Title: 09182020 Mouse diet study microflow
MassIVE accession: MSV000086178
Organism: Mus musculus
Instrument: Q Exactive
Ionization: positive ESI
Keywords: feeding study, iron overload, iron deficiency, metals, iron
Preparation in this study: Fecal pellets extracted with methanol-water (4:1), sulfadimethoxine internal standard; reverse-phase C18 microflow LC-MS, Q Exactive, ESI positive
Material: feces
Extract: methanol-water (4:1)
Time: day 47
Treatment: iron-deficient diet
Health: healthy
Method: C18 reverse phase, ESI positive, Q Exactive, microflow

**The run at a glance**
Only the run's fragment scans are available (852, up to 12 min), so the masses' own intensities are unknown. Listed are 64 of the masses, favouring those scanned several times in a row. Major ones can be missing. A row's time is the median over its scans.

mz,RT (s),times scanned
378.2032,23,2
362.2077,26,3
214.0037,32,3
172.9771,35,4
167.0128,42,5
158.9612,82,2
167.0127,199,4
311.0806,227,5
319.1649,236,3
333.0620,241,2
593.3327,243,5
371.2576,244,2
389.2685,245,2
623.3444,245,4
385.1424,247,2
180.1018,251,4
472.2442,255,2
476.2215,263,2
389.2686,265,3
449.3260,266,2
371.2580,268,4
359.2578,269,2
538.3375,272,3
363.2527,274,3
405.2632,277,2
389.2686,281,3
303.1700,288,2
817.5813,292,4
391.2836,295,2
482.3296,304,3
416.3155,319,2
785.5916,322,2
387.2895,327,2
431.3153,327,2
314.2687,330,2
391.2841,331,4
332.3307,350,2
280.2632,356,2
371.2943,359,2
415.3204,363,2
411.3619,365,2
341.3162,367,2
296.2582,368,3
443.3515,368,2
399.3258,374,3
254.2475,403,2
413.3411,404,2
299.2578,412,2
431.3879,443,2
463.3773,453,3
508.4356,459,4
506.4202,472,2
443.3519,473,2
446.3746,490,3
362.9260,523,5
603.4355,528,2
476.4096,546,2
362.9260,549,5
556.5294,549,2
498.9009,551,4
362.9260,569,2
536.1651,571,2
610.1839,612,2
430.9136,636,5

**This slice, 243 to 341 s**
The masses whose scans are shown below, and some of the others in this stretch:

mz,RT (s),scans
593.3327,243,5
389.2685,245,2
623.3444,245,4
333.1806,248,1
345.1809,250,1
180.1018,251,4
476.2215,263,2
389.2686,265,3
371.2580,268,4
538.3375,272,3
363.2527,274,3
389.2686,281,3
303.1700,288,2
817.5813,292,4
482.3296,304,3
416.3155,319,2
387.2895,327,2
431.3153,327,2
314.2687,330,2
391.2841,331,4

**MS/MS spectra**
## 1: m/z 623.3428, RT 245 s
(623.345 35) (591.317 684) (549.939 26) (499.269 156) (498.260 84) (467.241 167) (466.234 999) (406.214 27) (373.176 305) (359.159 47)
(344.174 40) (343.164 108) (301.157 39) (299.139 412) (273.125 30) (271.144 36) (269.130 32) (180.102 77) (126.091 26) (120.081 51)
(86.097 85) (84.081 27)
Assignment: Likely formula C34H46N4O7 ([M+H]+, ion C34H47N4O7+).
Peak assignments:
  623.345 = C34H47N4O7+ (precursor)
  591.317 = C33H43N4O6+ (loss of CH4O)
  499.269 = C29H39O7+
  498.260 = C27H36N3O6+
  467.241 = C26H33N3O5+•
  466.234 = C26H32N3O5+
  373.176 = C20H25N2O5+
  359.159 = C19H23N2O5+
  299.139 = C17H19N2O3+
  180.102 = C10H14NO2+
  120.081 = C8H10N+
  86.097 = C5H12N+

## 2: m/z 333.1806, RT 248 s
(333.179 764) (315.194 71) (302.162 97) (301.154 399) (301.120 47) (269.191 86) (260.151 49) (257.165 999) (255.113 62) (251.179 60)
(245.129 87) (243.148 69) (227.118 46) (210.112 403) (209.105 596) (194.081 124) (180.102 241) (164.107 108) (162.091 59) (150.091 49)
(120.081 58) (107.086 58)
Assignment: Mass differences fit CH4O to 301.154. Candidate ion formulas, none certain: C18H25N2O4+ 0.69. Top candidate: [M+H]+ of C18H24N2O4. Under C18H25N2O4+: assigned product ions: 301.154 C17H21N2O3+, 257.165 C16H21N2O+, 255.113 C15H15N2O2+, 245.129 C14H17N2O2+, 227.118 C14H15N2O+, 210.112 C11H16NO3+, 194.081 C10H12NO3+, 180.102 C10H14NO2+, 164.107 C10H14NO+, 162.091 C10H12NO+, 150.091 C9H12NO+, 120.081 C8H10N+, 107.086 C8H11+.

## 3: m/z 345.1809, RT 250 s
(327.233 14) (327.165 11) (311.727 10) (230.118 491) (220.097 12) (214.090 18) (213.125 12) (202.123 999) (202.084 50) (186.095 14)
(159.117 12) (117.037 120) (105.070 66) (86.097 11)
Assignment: Best ion formula, uncertain: C19H25N2O4+. This spectrum alone may not be enough to confirm it.
Possible structures for C19H24N2O4 [M+H]+ (probability):
  CC(C)C(NC(=O)C=Cc1ccccc1)C(=O)N1CCCC1C(=O)O (0.09)
  O=C(O)C1CCCN1C(=O)C1CCCN1C(=O)CCc1ccccc1 (in silico) (0.04)
  not listed (0.87)
Peak assignments:
  230.118 = C14H16NO2+
  202.123 = C13H16NO+
  105.070 = C8H9+

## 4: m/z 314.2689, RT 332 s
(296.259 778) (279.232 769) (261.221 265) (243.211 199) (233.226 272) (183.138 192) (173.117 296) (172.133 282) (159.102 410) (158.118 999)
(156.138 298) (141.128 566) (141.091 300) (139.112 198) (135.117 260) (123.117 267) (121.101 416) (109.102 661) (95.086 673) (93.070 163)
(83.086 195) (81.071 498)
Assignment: Composition C18H36NO3+; not identified further. Likely class: Fatty Acyls.
Peak assignments:
  296.259 = C18H34NO2+ (loss of H2O)
  279.232 = C18H31O2+ (loss of H2O + NH3)
  261.221 = C18H29O+ (loss of 2 H2O + NH3)
  243.211 = C18H27+
  233.226 = C17H29+
  183.138 = C11H19O2+
  173.117 = C9H17O3+
  172.133 = C9H18NO2+
  159.102 = C8H15O3+
  158.118 = C8H16NO2+
  156.138 = C9H18NO+
  141.128 = C9H17O+
  141.091 = C8H13O2+
  139.112 = C9H15O+
  135.117 = C10H15+
  123.117 = C9H15+
  109.102 = C8H13+
  95.086 = C7H11+
  93.070 = C7H9+
  83.086 = C6H11+
  81.071 = C6H9+

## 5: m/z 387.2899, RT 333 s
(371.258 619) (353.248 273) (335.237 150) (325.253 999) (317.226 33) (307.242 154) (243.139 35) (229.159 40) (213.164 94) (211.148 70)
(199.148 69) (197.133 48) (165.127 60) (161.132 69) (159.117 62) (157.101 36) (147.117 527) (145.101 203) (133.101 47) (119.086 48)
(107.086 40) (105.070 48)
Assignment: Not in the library, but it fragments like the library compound (COC(=O)CCC(C)C1CCC2C3C(O)CC4CC(O)CCC4(C)C3CC(=O)C12C) offset by -34.0055 = -H2O2. Ion C25H39O3+, neutral C25H38O3. Treat the relationship as a lead only.
Peak assignments:
  371.258 = C24H35O3+ (loss of CH4)
  353.248 = C24H33O2+
  335.237 = C24H31O+
  325.253 = C23H33O+ (loss of C2H6O2)
  317.226 = C24H29+
  307.242 = C23H31+
  243.139 = C16H19O2+
  213.164 = C16H21+
  211.148 = C16H19+
  199.148 = C15H19+
  197.133 = C15H17+
  161.132 = C12H17+
  159.117 = C12H15+
  157.101 = C12H13+
  147.117 = C11H15+
  145.101 = C11H13+
  133.101 = C10H13+
  119.086 = C9H11+
  107.086 = C8H11+
  105.070 = C8H9+

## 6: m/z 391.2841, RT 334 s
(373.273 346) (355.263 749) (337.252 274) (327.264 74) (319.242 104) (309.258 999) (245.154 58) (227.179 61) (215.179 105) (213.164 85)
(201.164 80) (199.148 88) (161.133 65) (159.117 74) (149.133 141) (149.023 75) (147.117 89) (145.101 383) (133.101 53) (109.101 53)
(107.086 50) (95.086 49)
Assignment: 12-Ketolithocholic acid, C24H38O4, [M+H]+, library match (level 2). SMILES C12(C)CCC(O)CC1CCC1C2CC(=O)C2(C)C(C(C)CCC(=O)O)CCC12.
Peak assignments:
  373.273 = C24H37O3+ (loss of H2O)
  355.263 = C24H35O2+ (loss of 2 H2O)
  337.252 = C24H33O+ (loss of 3 H2O)
  319.242 = C24H31+
  309.258 = C23H33+
  245.154 = C16H21O2+
  227.179 = C17H23+
  215.179 = C16H23+
  213.164 = C16H21+
  201.164 = C15H21+
  199.148 = C15H19+
  161.133 = C12H17+
  159.117 = C12H15+
  149.133 = C11H17+
  147.117 = C11H15+
  145.101 = C11H13+
  133.101 = C10H13+
  109.101 = C8H13+
  107.086 = C8H11+
  95.086 = C7H11+

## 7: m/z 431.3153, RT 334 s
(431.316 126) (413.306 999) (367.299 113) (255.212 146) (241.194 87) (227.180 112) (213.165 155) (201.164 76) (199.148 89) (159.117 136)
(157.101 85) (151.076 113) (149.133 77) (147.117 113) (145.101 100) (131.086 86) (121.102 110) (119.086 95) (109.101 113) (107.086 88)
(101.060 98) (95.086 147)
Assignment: Composition C27H43O4+; not identified further. Likely class: Steroids and steroid derivatives.
Peak assignments:
  431.316 = C27H43O4+ (precursor)
  413.306 = C27H41O3+ (loss of H2O)
  367.299 = C26H39O+ (loss of CH2O2 + H2O)
  255.212 = C19H27+
  227.180 = C17H23+
  213.165 = C16H21+
  201.164 = C15H21+
  199.148 = C15H19+
  159.117 = C12H15+
  157.101 = C12H13+
  151.076 = C9H11O2+
  149.133 = C11H17+
  147.117 = C11H15+
  145.101 = C11H13+
  131.086 = C10H11+
  119.086 = C9H11+
  109.101 = C8H13+
  107.086 = C8H11+
  101.060 = C5H9O2+
  95.086 = C7H11+

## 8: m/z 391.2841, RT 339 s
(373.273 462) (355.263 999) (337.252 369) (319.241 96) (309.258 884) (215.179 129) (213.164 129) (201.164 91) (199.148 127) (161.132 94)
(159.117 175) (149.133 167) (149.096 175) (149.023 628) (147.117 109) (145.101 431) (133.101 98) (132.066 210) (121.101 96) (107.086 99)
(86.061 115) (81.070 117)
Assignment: Neutral formula C24H38O4 ([M+H]+); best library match 12-Ketolithocholic acid, SMILES CC(CCC(=O)O)C1CCC2C3CCC4CC(O)CCC4(C)C3CC(=O)C12C. Compound class: Lipids and lipid-like molecules > Steroids and steroid derivatives.
Peak assignments:
  373.273 = C24H37O3+ (loss of H2O)
  355.263 = C24H35O2+ (loss of 2 H2O)
  337.252 = C24H33O+ (loss of 3 H2O)
  319.241 = C24H31+
  309.258 = C23H33+
  215.179 = C16H23+
  213.164 = C16H21+
  201.164 = C15H21+
  199.148 = C15H19+
  161.132 = C12H17+
  159.117 = C12H15+
  149.133 = C11H17+
  149.023 = C8H5O3+
  147.117 = C11H15+
  145.101 = C11H13+
  133.101 = C10H13+
  107.086 = C8H11+
  81.070 = C6H9+

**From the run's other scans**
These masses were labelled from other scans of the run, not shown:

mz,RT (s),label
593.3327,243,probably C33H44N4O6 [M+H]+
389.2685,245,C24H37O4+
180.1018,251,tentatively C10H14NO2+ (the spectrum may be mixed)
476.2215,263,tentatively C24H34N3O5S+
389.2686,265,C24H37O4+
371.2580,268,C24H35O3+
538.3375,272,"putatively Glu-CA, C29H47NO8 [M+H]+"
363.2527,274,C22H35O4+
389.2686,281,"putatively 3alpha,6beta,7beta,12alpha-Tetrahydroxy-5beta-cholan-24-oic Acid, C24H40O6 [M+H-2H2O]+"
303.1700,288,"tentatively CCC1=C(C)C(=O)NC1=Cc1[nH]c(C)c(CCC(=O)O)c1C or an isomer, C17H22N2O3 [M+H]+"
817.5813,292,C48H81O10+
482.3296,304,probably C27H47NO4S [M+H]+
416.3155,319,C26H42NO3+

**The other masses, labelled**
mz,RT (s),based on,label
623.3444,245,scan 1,probably C34H46N4O7 [M+H]+
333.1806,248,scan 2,unlabelled
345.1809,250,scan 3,tentatively C19H25N2O4+
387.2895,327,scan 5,C25H39O3+
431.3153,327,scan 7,C27H43O4+
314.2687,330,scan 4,C18H36NO3+
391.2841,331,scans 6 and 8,"putatively 12-Ketolithocholic acid, C24H38O4 [M+H]+"